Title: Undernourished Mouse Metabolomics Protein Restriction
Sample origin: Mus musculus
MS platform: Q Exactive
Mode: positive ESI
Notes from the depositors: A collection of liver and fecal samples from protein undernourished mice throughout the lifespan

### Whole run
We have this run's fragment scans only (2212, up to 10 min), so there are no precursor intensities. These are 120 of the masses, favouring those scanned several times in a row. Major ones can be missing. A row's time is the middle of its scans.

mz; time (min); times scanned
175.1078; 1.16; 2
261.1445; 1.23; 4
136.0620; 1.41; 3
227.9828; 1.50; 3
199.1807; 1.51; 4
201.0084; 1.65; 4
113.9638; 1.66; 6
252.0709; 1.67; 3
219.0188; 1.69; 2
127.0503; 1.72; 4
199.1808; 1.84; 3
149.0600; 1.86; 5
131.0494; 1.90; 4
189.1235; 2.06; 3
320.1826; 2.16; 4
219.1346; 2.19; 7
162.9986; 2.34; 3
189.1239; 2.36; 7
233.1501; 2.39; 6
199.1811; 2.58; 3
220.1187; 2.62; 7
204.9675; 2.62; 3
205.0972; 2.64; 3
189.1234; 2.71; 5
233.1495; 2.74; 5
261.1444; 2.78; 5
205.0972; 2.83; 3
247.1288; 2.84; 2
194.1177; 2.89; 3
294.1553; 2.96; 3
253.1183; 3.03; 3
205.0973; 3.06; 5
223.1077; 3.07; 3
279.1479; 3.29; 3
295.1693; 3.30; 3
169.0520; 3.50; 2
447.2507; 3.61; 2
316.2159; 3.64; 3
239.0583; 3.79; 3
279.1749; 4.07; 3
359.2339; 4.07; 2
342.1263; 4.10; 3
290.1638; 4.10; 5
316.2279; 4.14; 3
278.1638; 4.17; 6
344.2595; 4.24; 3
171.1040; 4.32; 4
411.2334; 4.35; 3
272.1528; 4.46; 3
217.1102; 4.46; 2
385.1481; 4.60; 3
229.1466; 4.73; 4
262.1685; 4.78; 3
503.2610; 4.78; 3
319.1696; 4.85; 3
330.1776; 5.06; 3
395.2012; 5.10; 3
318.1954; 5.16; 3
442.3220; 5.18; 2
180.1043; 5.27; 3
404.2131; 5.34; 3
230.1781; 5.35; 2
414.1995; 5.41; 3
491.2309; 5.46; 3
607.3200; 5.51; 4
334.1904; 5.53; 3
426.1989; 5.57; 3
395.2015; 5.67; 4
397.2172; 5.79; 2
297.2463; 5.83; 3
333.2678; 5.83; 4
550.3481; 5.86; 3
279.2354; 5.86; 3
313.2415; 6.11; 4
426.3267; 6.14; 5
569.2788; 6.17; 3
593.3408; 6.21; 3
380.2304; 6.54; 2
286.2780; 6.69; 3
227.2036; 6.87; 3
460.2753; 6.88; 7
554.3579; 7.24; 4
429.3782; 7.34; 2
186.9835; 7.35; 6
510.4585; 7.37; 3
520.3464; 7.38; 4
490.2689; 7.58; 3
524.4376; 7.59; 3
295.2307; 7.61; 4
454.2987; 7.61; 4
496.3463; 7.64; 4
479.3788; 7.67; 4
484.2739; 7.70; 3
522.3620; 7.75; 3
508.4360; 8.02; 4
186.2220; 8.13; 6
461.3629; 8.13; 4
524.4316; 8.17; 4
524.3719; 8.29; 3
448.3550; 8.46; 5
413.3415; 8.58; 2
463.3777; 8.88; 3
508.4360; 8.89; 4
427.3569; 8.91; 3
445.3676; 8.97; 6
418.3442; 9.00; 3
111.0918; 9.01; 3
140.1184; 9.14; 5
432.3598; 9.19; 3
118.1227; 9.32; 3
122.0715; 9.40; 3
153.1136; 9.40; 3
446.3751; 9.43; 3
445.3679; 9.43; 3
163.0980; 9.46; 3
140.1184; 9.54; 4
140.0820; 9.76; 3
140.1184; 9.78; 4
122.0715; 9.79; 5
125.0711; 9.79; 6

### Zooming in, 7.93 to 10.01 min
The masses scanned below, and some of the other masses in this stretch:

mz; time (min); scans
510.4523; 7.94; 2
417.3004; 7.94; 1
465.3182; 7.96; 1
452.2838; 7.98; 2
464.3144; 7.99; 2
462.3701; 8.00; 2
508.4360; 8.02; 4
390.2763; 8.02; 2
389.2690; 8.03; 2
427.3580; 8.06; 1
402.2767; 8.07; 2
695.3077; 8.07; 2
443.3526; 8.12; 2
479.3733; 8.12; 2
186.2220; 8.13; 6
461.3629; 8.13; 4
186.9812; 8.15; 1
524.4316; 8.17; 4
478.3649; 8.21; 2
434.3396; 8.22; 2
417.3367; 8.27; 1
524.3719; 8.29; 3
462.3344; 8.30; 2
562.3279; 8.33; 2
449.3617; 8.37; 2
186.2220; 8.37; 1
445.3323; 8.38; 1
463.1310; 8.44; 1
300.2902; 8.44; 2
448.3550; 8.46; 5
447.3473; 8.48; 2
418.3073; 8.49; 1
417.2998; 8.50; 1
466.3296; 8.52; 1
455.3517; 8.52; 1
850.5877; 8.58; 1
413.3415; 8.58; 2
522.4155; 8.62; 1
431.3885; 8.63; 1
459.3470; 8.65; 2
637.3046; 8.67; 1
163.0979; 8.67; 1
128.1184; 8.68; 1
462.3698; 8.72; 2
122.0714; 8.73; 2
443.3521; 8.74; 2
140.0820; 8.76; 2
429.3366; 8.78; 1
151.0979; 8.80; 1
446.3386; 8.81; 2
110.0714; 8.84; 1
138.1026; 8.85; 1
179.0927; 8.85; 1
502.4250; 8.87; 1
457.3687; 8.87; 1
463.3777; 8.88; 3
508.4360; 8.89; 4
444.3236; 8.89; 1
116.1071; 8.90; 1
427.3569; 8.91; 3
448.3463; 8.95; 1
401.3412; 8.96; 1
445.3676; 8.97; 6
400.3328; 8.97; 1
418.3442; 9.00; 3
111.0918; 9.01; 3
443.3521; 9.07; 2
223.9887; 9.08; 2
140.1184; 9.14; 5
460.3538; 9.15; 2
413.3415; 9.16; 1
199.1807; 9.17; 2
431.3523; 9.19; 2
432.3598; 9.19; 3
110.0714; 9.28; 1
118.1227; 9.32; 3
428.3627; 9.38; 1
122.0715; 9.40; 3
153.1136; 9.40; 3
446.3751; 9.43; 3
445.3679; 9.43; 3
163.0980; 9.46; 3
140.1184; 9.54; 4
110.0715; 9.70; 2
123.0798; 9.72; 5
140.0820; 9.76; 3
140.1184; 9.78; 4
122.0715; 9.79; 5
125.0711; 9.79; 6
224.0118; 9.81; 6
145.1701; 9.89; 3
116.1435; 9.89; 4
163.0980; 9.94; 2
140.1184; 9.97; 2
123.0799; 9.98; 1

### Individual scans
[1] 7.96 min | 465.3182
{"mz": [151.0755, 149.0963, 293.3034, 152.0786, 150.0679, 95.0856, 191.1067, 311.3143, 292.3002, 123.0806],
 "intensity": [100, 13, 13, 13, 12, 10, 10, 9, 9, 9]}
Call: Tentatively the lipid LPE O-18:2 (C23H46NO6P, [M+H]+). The selected precursor is its M+1 isotope peak. Estimated probability 0.59.

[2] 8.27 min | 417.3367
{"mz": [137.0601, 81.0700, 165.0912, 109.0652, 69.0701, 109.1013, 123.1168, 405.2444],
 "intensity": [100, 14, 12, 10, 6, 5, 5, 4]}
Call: Composition C27H45O3+; not identified further. Estimated probability 0.99.
Peak formulas, by exact mass: 69.0701 C5H9+; 81.0700 C6H9+; 109.0652 C7H9O+; 109.1013 C8H13+; 123.1168 C9H15+; 137.0601 C8H9O2+; 165.0912 C10H13O2+

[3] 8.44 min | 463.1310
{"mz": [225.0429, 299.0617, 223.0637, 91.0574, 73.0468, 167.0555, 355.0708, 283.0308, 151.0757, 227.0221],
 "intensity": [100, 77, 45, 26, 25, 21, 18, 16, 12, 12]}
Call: Likely siloxane background ion. Estimated probability 0.92.

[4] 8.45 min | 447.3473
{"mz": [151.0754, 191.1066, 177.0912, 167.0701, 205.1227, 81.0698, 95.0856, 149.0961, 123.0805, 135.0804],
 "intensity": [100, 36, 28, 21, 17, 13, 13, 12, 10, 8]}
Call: Composition C28H47O4+; not identified further. Estimated probability 0.99. Class: Prenol lipids.
Peak formulas, by exact mass: 81.0698 C6H9+; 95.0856 C7H11+; 123.0805 C8H11O+; 135.0804 C9H11O+; 149.0961 C10H13O+; 151.0754 C9H11O2+; 167.0701 C9H11O3+; 177.0912 C11H13O2+; 191.1066 C12H15O2+; 205.1227 C13H17O2+

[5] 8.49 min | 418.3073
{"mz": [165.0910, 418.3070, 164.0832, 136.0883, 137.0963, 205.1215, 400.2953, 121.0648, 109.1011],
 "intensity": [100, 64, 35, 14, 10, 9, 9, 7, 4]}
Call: Formula C24H39N3O3 ([M+H]+), rings plus double bonds: 7. No structure assigned.
Peak formulas, by exact mass: 109.1011 C8H13+; 121.0648 C8H9O+; 136.0883 C9H12O+•; 137.0963 C9H13O+; 164.0832 C10H12O2+•; 165.0910 C10H13O2+; 205.1215 C13H17O2+; 400.2953 C24H38N3O2+ (H2O lost); 418.3070 C24H40N3O3+ (precursor)

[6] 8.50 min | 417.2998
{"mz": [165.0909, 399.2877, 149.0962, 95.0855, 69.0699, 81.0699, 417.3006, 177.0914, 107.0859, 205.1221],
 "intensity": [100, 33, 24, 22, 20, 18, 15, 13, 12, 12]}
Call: Composition C26H41O4+; not identified further. Estimated probability 1.00. Class: Prenol lipids.
Peak formulas, by exact mass: 69.0699 C5H9+; 81.0699 C6H9+; 95.0855 C7H11+; 107.0859 C8H11+; 149.0962 C10H13O+; 165.0909 C10H13O2+; 177.0914 C11H13O2+; 205.1221 C13H17O2+; 399.2877 C26H39O3+ (H2O lost); 417.3006 C26H41O4+ (precursor)

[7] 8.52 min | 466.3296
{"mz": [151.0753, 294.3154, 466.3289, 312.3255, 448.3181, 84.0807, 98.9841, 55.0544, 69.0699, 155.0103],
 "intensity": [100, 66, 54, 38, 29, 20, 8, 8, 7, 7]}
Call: Ion C23H49NO6P+, likely [M+H]+ of C23H48NO6P; structure open. Estimated probability 0.93. Class: Glycerophospholipids.
Peak formulas, by exact mass: 55.0544 C4H7+; 69.0699 C5H9+; 84.0807 C5H10N+; 98.9841 H4O4P+; 151.0753 C9H11O2+; 155.0103 C3H8O5P+; 294.3154 C20H40N+; 312.3255 C20H42NO+; 448.3181 C23H47NO5P+ (H2O lost); 466.3289 C23H49NO6P+ (precursor)

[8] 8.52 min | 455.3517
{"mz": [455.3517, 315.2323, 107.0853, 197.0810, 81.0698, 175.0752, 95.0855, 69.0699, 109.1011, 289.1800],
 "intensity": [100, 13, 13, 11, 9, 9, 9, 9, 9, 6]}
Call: Composition C30H47O3+; not identified further. Estimated probability 1.00.
Peak formulas, by exact mass: 69.0699 C5H9+; 81.0698 C6H9+; 95.0855 C7H11+; 107.0853 C8H11+; 109.1011 C8H13+; 175.0752 C11H11O2+; 289.1800 C18H25O3+; 315.2323 C21H31O2+; 455.3517 C30H47O3+ (precursor)

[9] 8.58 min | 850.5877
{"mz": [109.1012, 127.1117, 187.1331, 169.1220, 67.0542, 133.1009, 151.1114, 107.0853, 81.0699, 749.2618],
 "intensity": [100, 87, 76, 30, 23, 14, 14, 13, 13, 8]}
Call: Ion C44H84NO14+, likely [M+NH4]+ of C44H80O14; structure open. Estimated probability 0.86.
Chance of each structure for C44H80O14 [M+NH4]+: CCCCCC(O)CC(O)CC(=O)OC(CCCCC)CC(O)CC(=O)OC(CCCCC)CC(O)CC(=O)OC(CCCCC)CC(CC(=O)OCC)OC(C)=O (in silico) (0.15); other (0.85)
Peak formulas, by exact mass: 67.0542 C5H7+; 81.0699 C6H9+; 107.0853 C8H11+; 109.1012 C8H13+; 127.1117 C8H15O+; 133.1009 C10H13+; 151.1114 C10H15O+; 169.1220 C10H17O2+; 187.1331 C10H19O3+

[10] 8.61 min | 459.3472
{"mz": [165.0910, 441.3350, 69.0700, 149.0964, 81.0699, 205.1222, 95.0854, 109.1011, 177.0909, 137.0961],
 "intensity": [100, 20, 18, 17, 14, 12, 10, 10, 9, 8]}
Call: Composition C29H47O4+; not identified further. Estimated probability 1.00. Class: Prenol lipids.
Peak formulas, by exact mass: 69.0700 C5H9+; 81.0699 C6H9+; 95.0854 C7H11+; 109.1011 C8H13+; 137.0961 C9H13O+; 149.0964 C10H13O+; 165.0910 C10H13O2+; 177.0909 C11H13O2+; 205.1222 C13H17O2+; 441.3350 C29H45O3+ (H2O lost)

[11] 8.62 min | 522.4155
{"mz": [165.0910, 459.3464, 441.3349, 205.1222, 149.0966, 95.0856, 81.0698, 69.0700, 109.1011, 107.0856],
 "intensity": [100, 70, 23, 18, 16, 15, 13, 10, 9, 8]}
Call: Ion C31H56NO5+, likely [M+NH4]+ of C31H52O5; structure open. Estimated probability 0.94. Class: Prenol lipids.
Peak formulas, by exact mass: 69.0700 C5H9+; 81.0698 C6H9+; 95.0856 C7H11+; 107.0856 C8H11+; 109.1011 C8H13+; 149.0966 C10H13O+; 165.0910 C10H13O2+; 205.1222 C13H17O2+; 441.3349 C29H45O3+; 459.3464 C29H47O4+

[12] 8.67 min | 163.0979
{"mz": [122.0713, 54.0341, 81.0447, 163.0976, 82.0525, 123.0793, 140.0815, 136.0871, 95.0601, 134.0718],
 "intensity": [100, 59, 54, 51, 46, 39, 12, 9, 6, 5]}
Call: Composition C8H11N4+; not identified further. Estimated probability 1.00.
Peak formulas, by exact mass: 54.0341 C3H4N+; 81.0447 C4H5N2+ (C4H6N2 lost); 95.0601 C5H7N2+ (C3H4N2 lost); 122.0713 C6H8N3+ (C2H3N lost); 123.0793 C6H9N3+•; 134.0718 C7H8N3+ (CH3N lost); 136.0871 C7H10N3+ (HCN lost); 163.0976 C8H11N4+ (precursor)

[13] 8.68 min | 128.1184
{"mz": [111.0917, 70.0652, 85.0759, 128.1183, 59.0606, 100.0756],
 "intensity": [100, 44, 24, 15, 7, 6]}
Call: Ion C6H14N3+, likely [M+H]+ of C6H13N3; structure open. Estimated probability 0.91.
Chance of each structure for C6H13N3 [M+H]+: 2-(2-methyl-4,5-dihydroimidazol-1-yl)ethanamine, CC1=NCCN1CCN (0.23); (2-methyl-1,4,5,6-tetrahydropyrimidin-6-yl)methanamine, CC1=NCCC(CN)N1 (0.06); 2,6-dimethyl-1,4,5,6-tetrahydropyrimidin-4-amine, CC1=NC(N)CC(C)N1 (0.04); other (0.67)
Peak formulas, by exact mass: 59.0606 C2H7N2+ (C4H7N lost); 70.0652 C4H8N+ (C2H6N2 lost); 85.0759 C4H9N2+ (C2H5N lost); 111.0917 C6H11N2+ (NH3 lost); 128.1183 C6H14N3+ (precursor)

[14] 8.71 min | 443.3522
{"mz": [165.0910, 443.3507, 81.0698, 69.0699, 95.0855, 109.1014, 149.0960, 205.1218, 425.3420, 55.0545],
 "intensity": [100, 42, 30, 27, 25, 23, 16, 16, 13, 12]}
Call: Composition C29H47O3+; not identified further. Estimated probability 1.00. Class: Prenol lipids.
Peak formulas, by exact mass: 55.0545 C4H7+; 69.0699 C5H9+; 81.0698 C6H9+; 95.0855 C7H11+; 109.1014 C8H13+; 149.0960 C10H13O+; 165.0910 C10H13O2+; 205.1218 C13H17O2+; 425.3420 C29H45O2+ (H2O lost); 443.3507 C29H47O3+ (precursor)

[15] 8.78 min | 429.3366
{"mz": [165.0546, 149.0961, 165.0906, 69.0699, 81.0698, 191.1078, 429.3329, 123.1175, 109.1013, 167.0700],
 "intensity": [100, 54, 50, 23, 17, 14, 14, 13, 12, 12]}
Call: Composition C28H45O3+; not identified further. Estimated probability 0.93.
Peak formulas, by exact mass: 69.0699 C5H9+; 81.0698 C6H9+; 109.1013 C8H13+; 123.1175 C9H15+; 149.0961 C10H13O+; 165.0546 C9H9O3+; 165.0906 C10H13O2+; 167.0700 C9H11O3+; 429.3329 C28H45O3+ (precursor)

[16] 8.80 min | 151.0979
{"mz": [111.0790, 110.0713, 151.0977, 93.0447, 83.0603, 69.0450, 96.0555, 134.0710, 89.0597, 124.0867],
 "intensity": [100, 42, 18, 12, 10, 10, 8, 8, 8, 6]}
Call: Composition C7H11N4+; not identified further. Estimated probability 1.00.
Peak formulas, by exact mass: 69.0450 C3H5N2+ (C4H6N2 lost); 83.0603 C4H7N2+ (C3H4N2 lost); 93.0447 C5H5N2+ (C2H6N2 lost); 96.0555 C4H6N3+ (C3H5N lost); 110.0713 C5H8N3+ (C2H3N lost); 124.0867 C6H10N3+ (HCN lost); 134.0710 C7H8N3+ (NH3 lost); 151.0977 C7H11N4+ (precursor)

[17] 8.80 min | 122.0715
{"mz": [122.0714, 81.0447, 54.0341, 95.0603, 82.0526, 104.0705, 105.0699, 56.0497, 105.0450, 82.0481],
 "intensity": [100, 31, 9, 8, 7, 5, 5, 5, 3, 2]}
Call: Composition C6H8N3+; not identified further. Estimated probability 1.00.
Peak formulas, by exact mass: 54.0341 C3H4N+ (C3H4N2 lost); 56.0497 C3H6N+ (C3H2N2 lost); 81.0447 C4H5N2+ (C2H3N lost); 95.0603 C5H7N2+ (HCN lost); 105.0450 C6H5N2+ (NH3 lost); 122.0714 C6H8N3+ (precursor)

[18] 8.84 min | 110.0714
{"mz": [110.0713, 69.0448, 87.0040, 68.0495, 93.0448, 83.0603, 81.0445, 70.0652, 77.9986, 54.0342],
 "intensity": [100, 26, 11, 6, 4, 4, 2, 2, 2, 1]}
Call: Composition C5H8N3+; not identified further. Estimated probability 1.00.
Peak formulas, by exact mass: 54.0342 C3H4N+ (C2H4N2 lost); 68.0495 C4H6N+ (CH2N2 lost); 69.0448 C3H5N2+ (C2H3N lost); 70.0652 C4H8N+ (CN2 lost); 81.0445 C4H5N2+ (CH3N lost); 83.0603 C4H7N2+ (HCN lost); 93.0448 C5H5N2+ (NH3 lost); 110.0713 C5H8N3+ (precursor)

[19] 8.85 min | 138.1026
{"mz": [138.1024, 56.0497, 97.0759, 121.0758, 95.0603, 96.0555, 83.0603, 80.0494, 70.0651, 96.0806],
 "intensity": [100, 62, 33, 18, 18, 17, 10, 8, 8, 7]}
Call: Composition C7H12N3+; not identified further. Estimated probability 1.00.
Peak formulas, by exact mass: 56.0497 C3H6N+ (C4H6N2 lost); 70.0651 C4H8N+ (C3H4N2 lost); 80.0494 C5H6N+ (C2H6N2 lost); 83.0603 C4H7N2+ (C3H5N lost); 95.0603 C5H7N2+ (C2H5N lost); 96.0555 C4H6N3+ (C3H6 lost); 96.0806 C6H10N+ (CH2N2 lost); 97.0759 C5H9N2+ (C2H3N lost); 121.0758 C7H9N2+ (NH3 lost); 138.1024 C7H12N3+ (precursor)

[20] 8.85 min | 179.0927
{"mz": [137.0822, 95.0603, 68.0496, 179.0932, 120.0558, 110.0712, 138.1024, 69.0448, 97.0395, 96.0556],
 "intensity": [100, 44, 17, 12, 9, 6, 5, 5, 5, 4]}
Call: Composition C8H11N4O+; not identified further. Estimated probability 1.00.
Peak formulas, by exact mass: 68.0496 C4H6N+; 69.0448 C3H5N2+; 95.0603 C5H7N2+ (C3H4N2O lost); 96.0556 C4H6N3+ (C4H5NO lost); 97.0395 C4H5N2O+ (C4H6N2 lost); 110.0712 C5H8N3+ (C3H3NO lost); 120.0558 C6H6N3+ (C2H5NO lost); 137.0822 C6H9N4+ (C2H2O lost); 179.0932 C8H11N4O+ (precursor)

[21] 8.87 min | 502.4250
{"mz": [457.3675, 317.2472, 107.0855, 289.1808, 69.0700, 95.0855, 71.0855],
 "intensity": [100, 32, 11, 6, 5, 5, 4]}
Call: Composition C32H56NO3+; not identified further. Estimated probability 0.92.
Peak formulas, by exact mass: 69.0700 C5H9+; 71.0855 C5H11+; 95.0855 C7H11+; 107.0855 C8H11+; 289.1808 C18H25O3+; 317.2472 C21H33O2+; 457.3675 C30H49O3+ (C2H7N lost)

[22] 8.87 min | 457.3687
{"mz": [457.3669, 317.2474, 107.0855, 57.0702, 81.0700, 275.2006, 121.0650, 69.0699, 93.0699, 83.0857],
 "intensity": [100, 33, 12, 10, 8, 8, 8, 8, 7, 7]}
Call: Composition C30H49O3+; not identified further. Estimated probability 0.99.
Chance of each structure for C30H48O3 [M+H]+: Nandrolone laurate, CCCCCCCCCCCC(=O)OC1CCC2C3CCC4=CC(=O)CCC4C3CCC12C (0.14); CCCCCCCCC(C(=O)OC)C1CCC2C3CCC4CC(=O)C=CC4(C)C3CCC12C (0.04); other (0.82)
Peak formulas, by exact mass: 57.0702 C4H9+; 69.0699 C5H9+; 81.0700 C6H9+; 83.0857 C6H11+; 93.0699 C7H9+; 107.0855 C8H11+; 121.0650 C8H9O+; 275.2006 C18H27O2+; 317.2474 C21H33O2+; 457.3669 C30H49O3+ (precursor)

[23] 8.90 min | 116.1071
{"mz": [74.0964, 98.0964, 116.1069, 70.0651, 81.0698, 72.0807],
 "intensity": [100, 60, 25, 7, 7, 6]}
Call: Composition C6H14NO+; not identified further. Estimated probability 1.00.
Peak formulas, by exact mass: 70.0651 C4H8N+ (C2H6O lost); 72.0807 C4H10N+ (C2H4O lost); 74.0964 C4H12N+ (C2H2O lost); 81.0698 C6H9+ (H2O + NH3 lost); 98.0964 C6H12N+ (H2O lost); 116.1069 C6H14NO+ (precursor)

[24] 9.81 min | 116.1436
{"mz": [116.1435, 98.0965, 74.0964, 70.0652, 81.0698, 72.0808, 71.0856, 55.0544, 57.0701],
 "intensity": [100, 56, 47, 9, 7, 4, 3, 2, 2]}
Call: Ion C7H18N+, likely [M+H]+ of C7H17N; structure open.

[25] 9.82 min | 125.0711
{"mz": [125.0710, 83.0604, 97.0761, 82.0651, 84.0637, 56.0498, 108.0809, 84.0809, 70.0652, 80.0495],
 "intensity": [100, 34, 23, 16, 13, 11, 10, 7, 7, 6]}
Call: Ion C6H9N2O+, likely [M+H]+ of C6H8N2O; structure open. Estimated probability 0.74.
Peak formulas, by exact mass: 56.0498 C3H6N+ (C3H3NO lost); 70.0652 C4H8N+ (C2HNO lost); 80.0495 C5H6N+ (CH3NO lost); 82.0651 C5H8N+ (HNCO lost); 83.0604 C4H7N2+ (C2H2O lost); 97.0761 C5H9N2+ (CO lost); 125.0710 C6H9N2O+ (precursor)

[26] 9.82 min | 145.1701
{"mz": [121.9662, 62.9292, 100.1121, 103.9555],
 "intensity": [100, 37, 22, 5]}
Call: Ion C8H21N2+, likely [M+H]+ of C8H20N2; structure open. Some main peaks are unassigned, so the spectrum may be mixed.

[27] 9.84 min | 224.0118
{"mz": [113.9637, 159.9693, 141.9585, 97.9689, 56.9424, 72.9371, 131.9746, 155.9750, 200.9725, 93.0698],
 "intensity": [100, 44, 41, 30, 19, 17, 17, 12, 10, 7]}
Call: Likely inorganic or metal-containing ion. Estimated probability 0.80.

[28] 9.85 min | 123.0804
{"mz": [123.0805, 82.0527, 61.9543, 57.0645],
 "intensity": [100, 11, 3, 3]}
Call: Composition C8H11O+; not identified further.

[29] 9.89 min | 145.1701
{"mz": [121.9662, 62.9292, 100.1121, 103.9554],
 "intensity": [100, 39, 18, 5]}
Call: Ion C8H21N2+, likely [M+H]+ of C8H20N2; structure open. Some main peaks are unassigned, so the spectrum may be mixed.

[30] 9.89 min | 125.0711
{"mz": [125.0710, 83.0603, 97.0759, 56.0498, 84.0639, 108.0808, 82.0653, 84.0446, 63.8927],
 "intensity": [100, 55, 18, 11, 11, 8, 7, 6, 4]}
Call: Ion C6H9N2O+, likely [M+H]+ of C6H8N2O; structure open. Estimated probability 0.75.
Peak formulas, by exact mass: 56.0498 C3H6N+ (C3H3NO lost); 82.0653 C5H8N+ (HNCO lost); 83.0603 C4H7N2+ (C2H2O lost); 84.0446 C4H6NO+ (C2H3N lost); 97.0759 C5H9N2+ (CO lost); 125.0710 C6H9N2O+ (precursor)

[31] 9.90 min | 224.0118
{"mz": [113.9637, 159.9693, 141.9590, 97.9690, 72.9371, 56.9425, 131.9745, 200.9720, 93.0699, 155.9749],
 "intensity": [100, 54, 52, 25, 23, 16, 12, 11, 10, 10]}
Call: Likely inorganic or metal-containing ion. Estimated probability 0.80.

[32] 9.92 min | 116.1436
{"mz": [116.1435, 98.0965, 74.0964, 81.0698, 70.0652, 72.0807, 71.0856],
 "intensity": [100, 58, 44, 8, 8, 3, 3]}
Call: Ion C7H18N+, likely [M+H]+ of C7H17N; structure open.

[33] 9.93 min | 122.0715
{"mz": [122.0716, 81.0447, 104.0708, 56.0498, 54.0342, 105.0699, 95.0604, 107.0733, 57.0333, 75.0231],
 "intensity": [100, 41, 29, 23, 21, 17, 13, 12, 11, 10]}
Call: Best ion formula, uncertain: C6H8N3+. Estimated probability 0.65.
Peak formulas, by exact mass: 54.0342 C3H4N+ (C3H4N2 lost); 56.0498 C3H6N+ (C3H2N2 lost); 81.0447 C4H5N2+ (C2H3N lost); 95.0604 C5H7N2+ (HCN lost); 122.0716 C6H8N3+ (precursor)

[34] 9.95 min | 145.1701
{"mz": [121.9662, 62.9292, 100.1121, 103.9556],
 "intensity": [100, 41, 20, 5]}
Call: Ion C8H21N2+, likely [M+H]+ of C8H20N2; structure open. Some main peaks are unassigned, so the spectrum may be mixed.

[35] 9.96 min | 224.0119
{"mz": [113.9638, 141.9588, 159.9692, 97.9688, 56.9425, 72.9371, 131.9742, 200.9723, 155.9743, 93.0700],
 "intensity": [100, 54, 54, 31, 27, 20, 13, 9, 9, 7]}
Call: Likely inorganic or metal-containing ion. Estimated probability 0.80.

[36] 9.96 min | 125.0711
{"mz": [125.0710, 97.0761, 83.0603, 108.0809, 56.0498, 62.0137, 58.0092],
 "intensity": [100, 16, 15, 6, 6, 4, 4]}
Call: Ion C6H9N2O+, likely [M+H]+ of C6H8N2O; structure open. Estimated probability 0.72.
Peak formulas, by exact mass: 56.0498 C3H6N+ (C3H3NO lost); 83.0603 C4H7N2+ (C2H2O lost); 97.0761 C5H9N2+ (CO lost); 125.0710 C6H9N2O+ (precursor)

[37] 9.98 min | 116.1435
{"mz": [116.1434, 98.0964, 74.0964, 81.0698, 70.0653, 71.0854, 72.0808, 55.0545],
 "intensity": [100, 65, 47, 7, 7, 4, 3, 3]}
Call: Ion C7H18N+, likely [M+H]+ of C7H17N; structure open.

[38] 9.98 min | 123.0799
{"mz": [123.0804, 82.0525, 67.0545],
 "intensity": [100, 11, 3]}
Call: Best ion formula, uncertain: C8H11O+. A better scan would help confirm this.

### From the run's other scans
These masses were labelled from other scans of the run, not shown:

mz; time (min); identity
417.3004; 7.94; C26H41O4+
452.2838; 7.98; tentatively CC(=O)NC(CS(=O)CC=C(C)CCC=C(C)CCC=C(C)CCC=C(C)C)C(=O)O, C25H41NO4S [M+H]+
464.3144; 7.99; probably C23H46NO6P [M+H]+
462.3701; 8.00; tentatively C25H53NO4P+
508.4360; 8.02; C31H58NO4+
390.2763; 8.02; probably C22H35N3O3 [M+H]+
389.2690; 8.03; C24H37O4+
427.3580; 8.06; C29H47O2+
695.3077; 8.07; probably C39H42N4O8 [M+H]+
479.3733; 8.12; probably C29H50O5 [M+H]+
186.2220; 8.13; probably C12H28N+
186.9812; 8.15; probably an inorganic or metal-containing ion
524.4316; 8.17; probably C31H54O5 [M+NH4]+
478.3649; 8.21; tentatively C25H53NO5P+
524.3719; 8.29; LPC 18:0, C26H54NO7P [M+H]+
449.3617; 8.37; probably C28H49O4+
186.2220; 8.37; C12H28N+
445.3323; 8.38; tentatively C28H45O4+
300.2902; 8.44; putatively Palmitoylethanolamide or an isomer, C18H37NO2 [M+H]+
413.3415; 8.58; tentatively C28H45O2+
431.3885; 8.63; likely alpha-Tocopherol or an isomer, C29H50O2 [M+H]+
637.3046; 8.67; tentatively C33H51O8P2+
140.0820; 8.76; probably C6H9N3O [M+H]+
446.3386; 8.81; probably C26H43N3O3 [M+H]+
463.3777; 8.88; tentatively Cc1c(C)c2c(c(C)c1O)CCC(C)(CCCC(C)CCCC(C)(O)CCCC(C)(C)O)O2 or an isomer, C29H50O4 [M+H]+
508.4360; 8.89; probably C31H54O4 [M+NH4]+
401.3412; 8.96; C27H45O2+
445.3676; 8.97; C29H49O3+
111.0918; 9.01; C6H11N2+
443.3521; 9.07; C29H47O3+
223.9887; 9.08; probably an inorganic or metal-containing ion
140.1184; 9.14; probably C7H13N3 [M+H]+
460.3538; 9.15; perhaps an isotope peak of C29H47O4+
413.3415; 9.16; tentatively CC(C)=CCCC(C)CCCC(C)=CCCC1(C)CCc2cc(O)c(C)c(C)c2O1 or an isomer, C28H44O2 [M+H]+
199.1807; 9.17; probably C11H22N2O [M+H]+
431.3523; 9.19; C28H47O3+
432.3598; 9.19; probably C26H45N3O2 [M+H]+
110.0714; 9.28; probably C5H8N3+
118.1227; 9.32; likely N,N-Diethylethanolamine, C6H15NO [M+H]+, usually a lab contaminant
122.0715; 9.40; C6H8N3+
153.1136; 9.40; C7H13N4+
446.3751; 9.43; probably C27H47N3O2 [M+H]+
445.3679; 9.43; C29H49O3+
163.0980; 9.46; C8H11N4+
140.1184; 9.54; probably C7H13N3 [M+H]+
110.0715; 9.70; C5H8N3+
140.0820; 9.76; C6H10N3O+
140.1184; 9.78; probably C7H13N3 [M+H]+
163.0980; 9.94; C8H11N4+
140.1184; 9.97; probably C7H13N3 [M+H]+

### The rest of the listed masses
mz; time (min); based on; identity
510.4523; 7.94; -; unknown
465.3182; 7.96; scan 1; perhaps an isotope peak of C23H47NO6P+
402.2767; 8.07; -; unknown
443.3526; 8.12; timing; probably [M+H-2H2O]+ of the molecule that gives 479.3733 (C29H50O5)
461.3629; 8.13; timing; probably [M+H-H2O]+ of the molecule that gives 479.3733 (C29H50O5)
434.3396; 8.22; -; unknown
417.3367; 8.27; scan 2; C27H45O3+
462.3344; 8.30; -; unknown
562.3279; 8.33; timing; probably [M+K]+ of the molecule that gives 524.3719 (LPC 18:0)
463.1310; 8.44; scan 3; probably a siloxane background ion
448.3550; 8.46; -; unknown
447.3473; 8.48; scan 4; C28H47O4+
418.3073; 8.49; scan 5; probably C24H39N3O3 [M+H]+
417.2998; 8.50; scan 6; C26H41O4+
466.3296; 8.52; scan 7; probably C23H48NO6P [M+H]+
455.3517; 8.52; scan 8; C30H47O3+
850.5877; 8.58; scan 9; probably C44H80O14 [M+NH4]+
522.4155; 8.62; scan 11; probably C31H52O5 [M+NH4]+
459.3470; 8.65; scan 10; C29H47O4+
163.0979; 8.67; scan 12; C8H11N4+
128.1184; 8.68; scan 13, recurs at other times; probably C6H13N3 [M+H]+ (perhaps background, or a peak's tail)
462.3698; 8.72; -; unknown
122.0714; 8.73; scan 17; C6H8N3+
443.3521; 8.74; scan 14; C29H47O3+
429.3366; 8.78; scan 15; C28H45O3+
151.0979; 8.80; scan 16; C7H11N4+
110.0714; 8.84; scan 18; C5H8N3+
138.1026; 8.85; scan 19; C7H12N3+
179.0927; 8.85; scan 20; C8H11N4O+
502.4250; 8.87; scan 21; C32H56NO3+
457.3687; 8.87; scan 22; C30H49O3+
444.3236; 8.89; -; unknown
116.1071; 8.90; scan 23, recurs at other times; C6H14NO+ (perhaps background, or a peak's tail)
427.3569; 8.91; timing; probably [M+H-2H2O]+ of the molecule that gives 463.3777 (C29H50O4)
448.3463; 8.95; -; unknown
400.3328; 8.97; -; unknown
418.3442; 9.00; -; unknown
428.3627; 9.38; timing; probably [M+H-H2O]+ of the molecule that gives 446.3751 (C27H47N3O2)
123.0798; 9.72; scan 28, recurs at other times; probably C8H11O+ (perhaps background, or a peak's tail)
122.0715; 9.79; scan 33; tentatively C6H8N3+
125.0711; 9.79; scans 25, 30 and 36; probably C6H8N2O [M+H]+
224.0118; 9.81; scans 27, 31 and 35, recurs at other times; probably an inorganic or metal-containing ion (perhaps background, or a peak's tail)
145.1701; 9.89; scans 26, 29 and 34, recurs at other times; probably C8H20N2 [M+H]+ (the spectrum may be mixed) (perhaps background, or a peak's tail)
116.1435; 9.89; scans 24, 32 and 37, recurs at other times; probably C7H17N [M+H]+ (perhaps background, or a peak's tail)
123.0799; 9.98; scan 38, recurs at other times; tentatively C8H11O+ (perhaps background, or a peak's tail)

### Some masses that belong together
- At 8.12 min, 3 masses probably come from one molecule, C29H50O5: 479.3733 [M+H]+, 461.3629 [M+H-H2O]+ and 443.3526 [M+H-2H2O]+.
- At 8.29 min, 2 masses probably come from one molecule, LPC 18:0 (C26H54NO7P): 524.3719 [M+H]+ and 562.3279 [M+K]+.
- At 8.88 min, 2 masses probably come from one molecule, tentatively Cc1c(C)c2c(c(C)c1O)CCC(C)(CCCC(C)CCCC(C)(O)CCCC(C)(C)O)O2 or an isomer (C29H50O4): 463.3777 [M+H]+ and 427.3569 [M+H-2H2O]+.
- At 9.43 min, 2 masses probably come from one molecule, C27H47N3O2: 446.3751 [M+H]+ and 428.3627 [M+H-H2O]+.